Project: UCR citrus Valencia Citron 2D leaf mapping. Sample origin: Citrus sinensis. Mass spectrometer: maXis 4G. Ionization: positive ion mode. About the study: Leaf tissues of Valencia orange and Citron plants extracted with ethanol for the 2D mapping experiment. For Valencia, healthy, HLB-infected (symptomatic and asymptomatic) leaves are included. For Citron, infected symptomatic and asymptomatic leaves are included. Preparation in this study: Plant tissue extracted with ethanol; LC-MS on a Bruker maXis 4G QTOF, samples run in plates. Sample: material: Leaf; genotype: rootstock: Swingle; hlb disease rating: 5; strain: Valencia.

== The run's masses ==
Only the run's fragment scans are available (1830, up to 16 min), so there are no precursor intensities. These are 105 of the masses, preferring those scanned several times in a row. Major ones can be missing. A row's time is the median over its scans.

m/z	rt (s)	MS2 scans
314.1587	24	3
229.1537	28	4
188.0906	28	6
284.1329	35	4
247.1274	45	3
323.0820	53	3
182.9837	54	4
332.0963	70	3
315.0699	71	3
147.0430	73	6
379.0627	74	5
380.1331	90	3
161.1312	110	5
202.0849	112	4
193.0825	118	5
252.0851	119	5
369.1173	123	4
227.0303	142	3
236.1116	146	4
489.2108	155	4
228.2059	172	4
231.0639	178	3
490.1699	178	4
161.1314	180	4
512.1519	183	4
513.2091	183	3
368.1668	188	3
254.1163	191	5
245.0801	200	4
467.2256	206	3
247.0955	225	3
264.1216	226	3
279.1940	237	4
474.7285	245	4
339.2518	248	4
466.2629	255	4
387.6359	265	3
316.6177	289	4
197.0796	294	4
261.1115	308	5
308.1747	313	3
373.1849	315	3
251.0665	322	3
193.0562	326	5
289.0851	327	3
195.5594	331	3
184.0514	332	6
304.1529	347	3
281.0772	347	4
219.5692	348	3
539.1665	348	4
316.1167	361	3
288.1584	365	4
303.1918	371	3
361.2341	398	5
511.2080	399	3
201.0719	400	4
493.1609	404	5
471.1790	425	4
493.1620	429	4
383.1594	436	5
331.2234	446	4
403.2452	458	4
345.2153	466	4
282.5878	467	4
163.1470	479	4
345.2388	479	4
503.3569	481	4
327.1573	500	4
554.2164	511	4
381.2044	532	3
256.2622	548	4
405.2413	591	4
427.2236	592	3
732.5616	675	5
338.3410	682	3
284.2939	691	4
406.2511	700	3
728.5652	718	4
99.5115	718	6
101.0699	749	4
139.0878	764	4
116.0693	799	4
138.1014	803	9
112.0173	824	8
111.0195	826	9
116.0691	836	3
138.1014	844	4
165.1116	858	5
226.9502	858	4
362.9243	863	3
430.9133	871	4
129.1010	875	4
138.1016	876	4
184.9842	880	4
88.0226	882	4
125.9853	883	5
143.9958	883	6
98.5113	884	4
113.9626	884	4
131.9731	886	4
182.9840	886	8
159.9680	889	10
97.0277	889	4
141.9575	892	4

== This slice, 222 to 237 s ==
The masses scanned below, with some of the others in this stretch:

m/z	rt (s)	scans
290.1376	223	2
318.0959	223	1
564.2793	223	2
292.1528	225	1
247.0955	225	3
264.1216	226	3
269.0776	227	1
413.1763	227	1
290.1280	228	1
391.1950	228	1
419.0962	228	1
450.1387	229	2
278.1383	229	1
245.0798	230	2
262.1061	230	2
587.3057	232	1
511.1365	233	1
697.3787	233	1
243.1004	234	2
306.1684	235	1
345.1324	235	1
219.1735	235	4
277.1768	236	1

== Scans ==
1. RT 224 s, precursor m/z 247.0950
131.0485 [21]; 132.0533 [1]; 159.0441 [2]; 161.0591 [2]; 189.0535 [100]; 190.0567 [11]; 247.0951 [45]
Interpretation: Composition C14H15O4+; not identified further. (p = 1.00). Likely class: Coumarins and derivatives.
Peak formulas, by exact mass: 131.0485 C9H7O+ | 189.0535 C11H9O3+ loss of C3H6O | 247.0951 precursor

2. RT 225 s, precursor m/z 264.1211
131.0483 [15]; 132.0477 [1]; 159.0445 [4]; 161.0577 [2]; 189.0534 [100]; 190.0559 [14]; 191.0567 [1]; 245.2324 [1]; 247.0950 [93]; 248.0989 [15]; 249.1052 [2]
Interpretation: C14H18NO4+; most likely C14H14O4 as [M+NH4]+. No structure assigned. (p = 1.00). Likely class: Coumarins and derivatives.
Structure candidates for C14H14O4 [M+NH4]+, most likely first: 7-methoxy-8-(3-oxobutyl)chromen-2-one, COc1ccc2ccc(=O)oc2c1CCC(C)=O: 0.46 | other: 0.54
Peak formulas, by exact mass: 131.0483 C9H7O+ | 189.0534 C11H9O3+ loss of C3H9NO | 247.0950 C14H15O4+ loss of NH3

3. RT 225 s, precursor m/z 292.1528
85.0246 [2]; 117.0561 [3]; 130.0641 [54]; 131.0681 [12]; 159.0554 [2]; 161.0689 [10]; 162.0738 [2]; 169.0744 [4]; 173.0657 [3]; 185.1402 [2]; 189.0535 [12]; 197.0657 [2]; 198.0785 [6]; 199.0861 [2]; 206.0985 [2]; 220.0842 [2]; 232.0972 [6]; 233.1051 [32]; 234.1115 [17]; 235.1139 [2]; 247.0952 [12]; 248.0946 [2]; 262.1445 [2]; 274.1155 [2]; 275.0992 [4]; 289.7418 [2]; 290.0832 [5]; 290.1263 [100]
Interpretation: Losses from the precursor: C2H7N to 247.0952. Fragments with one fitting formula: 130.0641 C9H8N+. Often a marker: 130.0641 (indole methylene); isomers are possible. No confident formula. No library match.

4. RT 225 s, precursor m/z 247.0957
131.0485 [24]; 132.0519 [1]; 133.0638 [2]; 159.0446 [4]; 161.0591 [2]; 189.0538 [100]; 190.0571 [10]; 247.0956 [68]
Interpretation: Elutes with scan 2, and the two masses fit one molecule, C14H14O4, as [M+NH4]+ there and [M+H]+ here. [M+H]+ of C14H14O4; a weak lead is 7-methoxy-8-(3-oxobutyl)chromen-2-one, COc1ccc2ccc(=O)oc2c1CCC(C)=O or something close to it. (p = 0.51). Likely class: Coumarins and derivatives.
Structure candidates for C14H14O4 [M+H]+, most likely first: 7-methoxy-8-(3-oxobutyl)chromen-2-one, COc1ccc2ccc(=O)oc2c1CCC(C)=O: 0.42 | other: 0.58
Peak formulas, by exact mass: 131.0485 C9H7O+ | 189.0538 C11H9O3+ loss of C3H6O | 247.0956 precursor

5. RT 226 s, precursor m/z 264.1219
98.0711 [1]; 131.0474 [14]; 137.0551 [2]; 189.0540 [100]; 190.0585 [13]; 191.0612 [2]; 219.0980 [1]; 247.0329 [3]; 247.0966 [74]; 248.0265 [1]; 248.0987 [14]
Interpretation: Elutes with scan 4, and together they fit one molecule, C14H14O4, as [M+H]+ there and [M+NH4]+ here. The ion is then C14H18NO4+.
Peak formulas, by exact mass: 131.0474 C9H7O+ | 189.0540 C11H9O3+ loss of C3H9NO | 247.0966 C14H15O4+ loss of NH3

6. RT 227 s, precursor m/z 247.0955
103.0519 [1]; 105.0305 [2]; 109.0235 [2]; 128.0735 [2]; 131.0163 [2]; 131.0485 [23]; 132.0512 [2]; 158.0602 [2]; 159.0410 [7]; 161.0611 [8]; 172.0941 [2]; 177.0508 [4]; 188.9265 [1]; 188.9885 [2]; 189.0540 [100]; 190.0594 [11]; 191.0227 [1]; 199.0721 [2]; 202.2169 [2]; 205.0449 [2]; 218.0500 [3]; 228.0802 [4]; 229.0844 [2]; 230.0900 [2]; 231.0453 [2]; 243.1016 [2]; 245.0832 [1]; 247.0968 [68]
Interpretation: Appears at about the same time as scan 2, and the two masses fit one molecule, C14H14O4, as [M+NH4]+ there and [M+H]+ here. The ion is then C14H15O4+.
Structure candidates for C14H14O4 [M+H]+, most likely first: Diallyl phthalate, C=CCOC(=O)c1ccccc1C(=O)OCC=C: 0.18 | 7-methoxy-8-(3-oxobutyl)chromen-2-one, COc1ccc2ccc(=O)oc2c1CCC(C)=O: 0.07 | 8-methoxy-3-methylidene-4-(2-oxopropyl)-4H-chromen-2-one, C=C1C(=O)Oc2c(OC)cccc2C1CC(C)=O: 0.03 | other: 0.72
Peak formulas, by exact mass: 131.0485 C9H7O+ | 189.0540 C11H9O3+ loss of C3H6O | 247.0968 precursor

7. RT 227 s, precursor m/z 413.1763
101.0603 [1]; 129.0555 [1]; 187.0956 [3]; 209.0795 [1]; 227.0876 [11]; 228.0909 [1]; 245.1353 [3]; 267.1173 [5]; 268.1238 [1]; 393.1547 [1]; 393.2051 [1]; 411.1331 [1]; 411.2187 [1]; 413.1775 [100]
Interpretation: C18H30NaO9+; most likely C18H30O9 as [M+Na]+. No structure assigned. (p = 0.94).
Peak formulas, by exact mass: 101.0603 C5H9O2+ | 187.0956 C9H15O4+ | 209.0795 C11H13O4+ | 227.0876 C9H16NaO5+ | 267.1173 C12H20NaO5+ | 413.1775 precursor

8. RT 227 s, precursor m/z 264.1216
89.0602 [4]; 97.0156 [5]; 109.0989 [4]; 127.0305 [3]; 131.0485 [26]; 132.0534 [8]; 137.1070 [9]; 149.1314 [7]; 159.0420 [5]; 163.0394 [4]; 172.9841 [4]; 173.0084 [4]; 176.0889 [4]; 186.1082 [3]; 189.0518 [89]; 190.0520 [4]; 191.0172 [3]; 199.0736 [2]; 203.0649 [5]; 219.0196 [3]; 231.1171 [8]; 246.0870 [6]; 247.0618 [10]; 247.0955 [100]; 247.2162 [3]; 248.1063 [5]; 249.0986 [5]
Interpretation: Comes out with scan 4, and the two masses fit one molecule, C14H14O4, as [M+H]+ there and [M+NH4]+ here. That would make the ion C14H18NO4+.
Peak formulas, by exact mass: 131.0485 C9H7O+ | 149.1314 C11H17+ | 159.0420 C10H7O2+ | 189.0518 C11H9O3+ loss of C3H9NO | 247.0955 C14H15O4+ loss of NH3

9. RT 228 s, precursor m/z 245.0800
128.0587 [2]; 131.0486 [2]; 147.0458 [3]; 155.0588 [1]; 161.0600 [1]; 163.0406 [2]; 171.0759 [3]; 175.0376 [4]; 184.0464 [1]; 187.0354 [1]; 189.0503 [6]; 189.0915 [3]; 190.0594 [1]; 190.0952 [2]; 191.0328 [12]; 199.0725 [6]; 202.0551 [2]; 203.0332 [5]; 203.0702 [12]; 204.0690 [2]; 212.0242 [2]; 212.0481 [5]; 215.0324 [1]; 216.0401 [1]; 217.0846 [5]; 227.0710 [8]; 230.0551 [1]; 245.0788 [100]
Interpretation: C14H13O4+; most likely C14H12O4 as [M+H]+. No structure assigned. This scan alone may not settle the call. (p = 0.89).
Peak formulas, by exact mass: 131.0486 C9H7O+ | 175.0376 C10H7O3+ loss of C4H6O | 191.0328 C10H7O4+ loss of C4H6 | 199.0725 C13H11O2+ loss of CH2O2 | 203.0332 C11H7O4+ loss of C3H6 | 203.0702 C12H11O3+ loss of C2H2O | 215.0324 C12H7O4+ loss of C2H6 | 217.0846 C13H13O3+ loss of CO | 245.0788 precursor

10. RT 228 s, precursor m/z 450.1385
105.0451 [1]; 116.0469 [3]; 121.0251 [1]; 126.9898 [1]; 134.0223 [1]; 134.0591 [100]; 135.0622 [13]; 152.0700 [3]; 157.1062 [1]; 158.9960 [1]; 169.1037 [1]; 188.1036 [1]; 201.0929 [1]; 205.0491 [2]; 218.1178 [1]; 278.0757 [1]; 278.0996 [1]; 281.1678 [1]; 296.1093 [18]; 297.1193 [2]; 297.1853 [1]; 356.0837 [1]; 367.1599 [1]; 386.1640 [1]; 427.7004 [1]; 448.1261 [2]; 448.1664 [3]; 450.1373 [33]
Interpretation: C21H24NO10+; most likely C21H23NO10 as [M+H]+. No structure assigned. (p = 0.97).
Peak formulas, by exact mass: 134.0591 C8H8NO+ | 296.1093 C14H18NO6+ | 450.1373 precursor

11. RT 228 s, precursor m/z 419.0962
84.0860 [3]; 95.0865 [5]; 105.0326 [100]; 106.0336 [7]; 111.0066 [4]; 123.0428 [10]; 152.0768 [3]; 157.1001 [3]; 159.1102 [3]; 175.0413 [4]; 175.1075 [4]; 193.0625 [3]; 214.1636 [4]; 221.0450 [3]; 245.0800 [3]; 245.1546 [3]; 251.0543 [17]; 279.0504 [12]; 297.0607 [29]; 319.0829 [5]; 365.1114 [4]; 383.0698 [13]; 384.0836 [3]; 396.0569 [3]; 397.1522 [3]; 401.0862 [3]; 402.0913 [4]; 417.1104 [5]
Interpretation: Composition C20H19O10+; not identified further. (p = 0.99). Likely class: Organooxygen compounds.
Peak formulas, by exact mass: 105.0326 C7H5O+ | 123.0428 C7H7O2+ | 251.0543 C12H11O6+ | 297.0607 C13H13O8+

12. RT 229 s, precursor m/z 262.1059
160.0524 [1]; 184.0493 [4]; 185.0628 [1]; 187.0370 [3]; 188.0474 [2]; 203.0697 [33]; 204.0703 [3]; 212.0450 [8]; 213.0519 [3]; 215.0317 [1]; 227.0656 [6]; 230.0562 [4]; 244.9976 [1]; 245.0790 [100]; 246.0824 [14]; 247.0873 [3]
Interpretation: Comes out with scan 9, and the two masses fit one molecule, C14H12O4, as [M+H]+ there and [M+NH4]+ here. The ion is then C14H16NO4+.
Peak formulas, by exact mass: 203.0697 C12H11O3+ loss of C2H5NO | 245.0790 C14H13O4+ loss of NH3

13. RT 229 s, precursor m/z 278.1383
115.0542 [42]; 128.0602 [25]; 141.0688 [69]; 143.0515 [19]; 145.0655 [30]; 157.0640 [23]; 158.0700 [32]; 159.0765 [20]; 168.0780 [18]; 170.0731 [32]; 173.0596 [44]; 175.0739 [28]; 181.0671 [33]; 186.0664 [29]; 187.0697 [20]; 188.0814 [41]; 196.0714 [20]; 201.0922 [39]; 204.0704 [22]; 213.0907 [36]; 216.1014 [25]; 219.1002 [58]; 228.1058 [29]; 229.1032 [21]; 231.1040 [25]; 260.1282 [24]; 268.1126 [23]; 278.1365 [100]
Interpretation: Composition C15H20NO4+; not identified further. (p = 0.95).
Peak formulas, by exact mass: 115.0542 C9H7+ | 141.0688 C11H9+ | 157.0640 C11H9O+ | 173.0596 C11H9O2+ | 175.0739 C11H11O2+ | 213.0907 C14H13O2+ | 216.1014 C13H14NO2+ loss of C2H6O2 | 219.1002 C13H15O3+ loss of C2H5NO | 260.1282 C15H18NO3+ loss of H2O | 278.1365 precursor

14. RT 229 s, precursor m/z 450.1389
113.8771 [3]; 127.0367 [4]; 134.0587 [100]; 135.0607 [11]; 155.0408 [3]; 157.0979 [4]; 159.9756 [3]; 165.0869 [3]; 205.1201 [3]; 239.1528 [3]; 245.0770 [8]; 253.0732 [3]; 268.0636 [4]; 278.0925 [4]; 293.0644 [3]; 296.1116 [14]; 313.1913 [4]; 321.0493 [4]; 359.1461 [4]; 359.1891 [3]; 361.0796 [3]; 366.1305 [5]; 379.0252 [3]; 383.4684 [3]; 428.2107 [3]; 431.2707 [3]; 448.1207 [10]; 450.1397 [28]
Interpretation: C21H24NO10+; most likely C21H23NO10 as [M+H]+. No structure assigned. This scan alone may not settle the call. (p = 0.92).
Peak formulas, by exact mass: 127.0367 C6H7O3+ | 134.0587 C8H8NO+ | 245.0770 C14H13O4+ | 296.1116 C14H18NO6+ | 450.1397 precursor

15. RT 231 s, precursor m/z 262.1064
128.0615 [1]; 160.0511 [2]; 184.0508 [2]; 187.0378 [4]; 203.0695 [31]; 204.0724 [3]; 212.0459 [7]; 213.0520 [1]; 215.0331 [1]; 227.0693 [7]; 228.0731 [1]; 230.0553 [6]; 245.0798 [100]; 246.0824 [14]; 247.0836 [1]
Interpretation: Appears at about the same time as scan 9, and together they fit one molecule, C14H12O4, as [M+H]+ there and [M+NH4]+ here. That would make the ion C14H16NO4+.
Peak formulas, by exact mass: 203.0695 C12H11O3+ loss of C2H5NO | 227.0693 C14H11O3+ loss of H2O + NH3 | 245.0798 C14H13O4+ loss of NH3

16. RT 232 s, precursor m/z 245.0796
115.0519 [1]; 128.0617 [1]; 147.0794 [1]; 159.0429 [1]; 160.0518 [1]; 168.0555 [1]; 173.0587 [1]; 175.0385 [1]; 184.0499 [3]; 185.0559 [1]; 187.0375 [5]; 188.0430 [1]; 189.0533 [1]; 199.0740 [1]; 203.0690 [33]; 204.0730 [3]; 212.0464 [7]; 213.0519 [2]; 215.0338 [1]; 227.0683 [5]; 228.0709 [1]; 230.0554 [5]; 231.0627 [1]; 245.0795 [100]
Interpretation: Composition C14H13O4+; not identified further. (p = 1.00).
Peak formulas, by exact mass: 187.0375 C11H7O3+ loss of C3H6O | 203.0690 C12H11O3+ loss of C2H2O | 227.0683 C14H11O3+ loss of H2O | 245.0795 precursor

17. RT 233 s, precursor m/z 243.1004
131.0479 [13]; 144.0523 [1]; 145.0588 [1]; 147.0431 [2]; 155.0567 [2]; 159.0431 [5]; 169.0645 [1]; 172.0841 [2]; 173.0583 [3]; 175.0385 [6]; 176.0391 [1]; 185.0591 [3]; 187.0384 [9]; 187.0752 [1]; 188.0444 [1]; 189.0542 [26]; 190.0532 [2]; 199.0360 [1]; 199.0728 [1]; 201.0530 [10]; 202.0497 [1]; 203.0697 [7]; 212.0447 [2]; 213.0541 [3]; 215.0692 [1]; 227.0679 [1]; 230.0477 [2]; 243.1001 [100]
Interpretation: Composition C15H15O3+; not identified further. (p = 1.00). Likely class: Coumarins and derivatives.
Peak formulas, by exact mass: 131.0479 C9H7O+ | 147.0431 C9H7O2+ loss of C6H8O | 159.0431 C10H7O2+ loss of C5H8O | 173.0583 C11H9O2+ loss of C4H6O | 175.0385 C10H7O3+ loss of C5H8 | 185.0591 C12H9O2+ loss of C3H6O | 187.0384 C11H7O3+ loss of C4H8 | 187.0752 C12H11O2+ loss of C3H4O | 189.0542 C11H9O3+ loss of C4H6 | 199.0360 C12H7O3+ loss of C3H8 | 201.0530 C12H9O3+ loss of C3H6 | 203.0697 C12H11O3+ loss of C3H4 | 213.0541 C13H9O3+ loss of C2H6 | 227.0679 C14H11O3+ loss of CH4 | 243.1001 precursor

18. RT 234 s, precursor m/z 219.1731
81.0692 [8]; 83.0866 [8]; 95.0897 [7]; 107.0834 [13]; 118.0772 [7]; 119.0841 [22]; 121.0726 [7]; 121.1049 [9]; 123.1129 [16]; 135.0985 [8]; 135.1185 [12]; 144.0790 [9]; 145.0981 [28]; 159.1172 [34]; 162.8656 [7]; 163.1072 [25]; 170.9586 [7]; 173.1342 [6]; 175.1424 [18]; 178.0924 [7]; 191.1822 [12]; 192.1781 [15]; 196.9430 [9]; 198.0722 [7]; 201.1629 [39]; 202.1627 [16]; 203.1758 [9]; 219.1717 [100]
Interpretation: Composition C15H23O+; not identified further.

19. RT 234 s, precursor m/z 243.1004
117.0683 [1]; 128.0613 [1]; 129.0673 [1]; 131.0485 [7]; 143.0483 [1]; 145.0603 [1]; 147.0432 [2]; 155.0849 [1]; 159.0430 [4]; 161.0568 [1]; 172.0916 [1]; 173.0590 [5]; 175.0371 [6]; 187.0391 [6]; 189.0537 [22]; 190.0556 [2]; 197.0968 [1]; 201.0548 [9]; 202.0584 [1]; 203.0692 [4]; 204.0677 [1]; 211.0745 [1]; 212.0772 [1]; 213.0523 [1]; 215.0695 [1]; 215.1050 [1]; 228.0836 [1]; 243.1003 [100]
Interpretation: Composition C15H15O3+; not identified further. (p = 1.00). Likely class: Coumarins and derivatives.
Peak formulas, by exact mass: 131.0485 C9H7O+ | 147.0432 C9H7O2+ loss of C6H8O | 155.0849 C12H11+ loss of C3H4O3 | 159.0430 C10H7O2+ loss of C5H8O | 173.0590 C11H9O2+ loss of C4H6O | 175.0371 C10H7O3+ loss of C5H8 | 187.0391 C11H7O3+ loss of C4H8 | 189.0537 C11H9O3+ loss of C4H6 | 201.0548 C12H9O3+ loss of C3H6 | 203.0692 C12H11O3+ loss of C3H4 | 211.0745 C14H11O2+ loss of CH4O | 213.0523 C13H9O3+ loss of C2H6 | 215.1050 C14H15O2+ loss of CO | 243.1003 precursor

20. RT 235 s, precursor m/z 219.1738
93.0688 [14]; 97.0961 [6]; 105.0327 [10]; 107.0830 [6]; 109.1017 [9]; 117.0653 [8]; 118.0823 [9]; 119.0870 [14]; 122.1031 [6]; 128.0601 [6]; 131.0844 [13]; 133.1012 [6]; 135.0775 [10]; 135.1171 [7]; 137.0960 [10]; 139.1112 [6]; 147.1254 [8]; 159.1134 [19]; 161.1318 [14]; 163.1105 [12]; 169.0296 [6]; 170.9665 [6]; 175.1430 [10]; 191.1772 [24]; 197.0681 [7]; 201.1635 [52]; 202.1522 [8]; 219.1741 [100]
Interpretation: Composition C15H23O+; not identified further. (p = 1.00).
Peak formulas, by exact mass: 93.0688 C7H9+ | 105.0327 C7H5O+ | 109.1017 C8H13+ | 131.0844 C10H11+ loss of C5H12O | 133.1012 C10H13+ loss of C5H10O | 135.1171 C10H15+ loss of C5H8O | 137.0960 C9H13O+ loss of C6H10 | 139.1112 C9H15O+ loss of C6H8 | 161.1318 C12H17+ loss of C3H6O | 163.1105 C11H15O+ loss of C4H8 | 191.1772 C14H23+ loss of CO | 201.1635 C15H21+ loss of H2O | 219.1741 precursor

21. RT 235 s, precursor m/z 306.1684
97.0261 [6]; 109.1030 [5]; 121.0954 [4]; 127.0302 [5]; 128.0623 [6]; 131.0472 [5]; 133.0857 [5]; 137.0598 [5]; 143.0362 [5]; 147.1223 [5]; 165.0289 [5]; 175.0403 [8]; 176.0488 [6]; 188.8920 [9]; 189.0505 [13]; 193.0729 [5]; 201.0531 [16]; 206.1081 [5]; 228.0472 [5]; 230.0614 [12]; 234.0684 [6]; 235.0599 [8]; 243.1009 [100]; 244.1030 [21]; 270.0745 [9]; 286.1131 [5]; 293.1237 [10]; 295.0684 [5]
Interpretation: Composition C17H24NO4+; not identified further. (p = 0.92).
Peak formulas, by exact mass: 131.0472 C9H7O+ | 137.0598 C8H9O2+ | 243.1009 C15H15O3+

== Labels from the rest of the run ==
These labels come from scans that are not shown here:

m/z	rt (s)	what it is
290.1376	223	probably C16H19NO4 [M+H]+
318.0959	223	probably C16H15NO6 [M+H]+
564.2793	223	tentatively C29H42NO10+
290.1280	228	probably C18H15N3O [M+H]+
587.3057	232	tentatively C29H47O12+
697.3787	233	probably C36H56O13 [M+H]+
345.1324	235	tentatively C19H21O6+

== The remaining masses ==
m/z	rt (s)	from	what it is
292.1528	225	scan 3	unlabelled
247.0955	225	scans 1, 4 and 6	tentatively 7-methoxy-8-(3-oxobutyl)chromen-2-one or an isomer, C14H14O4 [M+H]+
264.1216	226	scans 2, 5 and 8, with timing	probably [M+NH4]+ of the molecule that gives 247.0955 (tentatively 7-methoxy-8-(3-oxobutyl)chromen-2-one or an isomer)
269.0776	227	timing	probably [M+Na]+ of the molecule that gives 247.0955 (tentatively 7-methoxy-8-(3-oxobutyl)chromen-2-one or an isomer)
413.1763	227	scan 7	probably C18H30O9 [M+Na]+
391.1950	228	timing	probably [M+H]+ of the molecule that gives 413.1763 (C18H30O9)
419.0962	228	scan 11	C20H19O10+
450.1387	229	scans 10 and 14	probably C21H23NO10 [M+H]+
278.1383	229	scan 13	C15H20NO4+
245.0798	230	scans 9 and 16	probably C14H12O4 [M+H]+
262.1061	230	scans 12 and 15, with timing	probably [M+NH4]+ of the molecule that gives 245.0798 (C14H12O4)
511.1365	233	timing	probably [2M+Na]+ of the molecule that gives 245.0798 (C14H12O4)
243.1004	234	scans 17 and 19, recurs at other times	C15H15O3+ (perhaps background, or a peak's tail)
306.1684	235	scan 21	C17H24NO4+
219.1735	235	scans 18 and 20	probably C15H23O+
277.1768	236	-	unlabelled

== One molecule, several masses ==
- At 225 s, 3 masses probably come from one molecule, tentatively 7-methoxy-8-(3-oxobutyl)chromen-2-one or an isomer (C14H14O4): 247.0955 [M+H]+, 269.0776 [M+Na]+ and 264.1216 [M+NH4]+.
- At 227 s, 2 masses probably come from one molecule, C18H30O9: 413.1763 [M+Na]+ and 391.1950 [M+H]+.
- At 230 s, 3 masses probably come from one molecule, C14H12O4: 245.0798 [M+H]+, 262.1061 [M+NH4]+ and 511.1365 [2M+Na]+.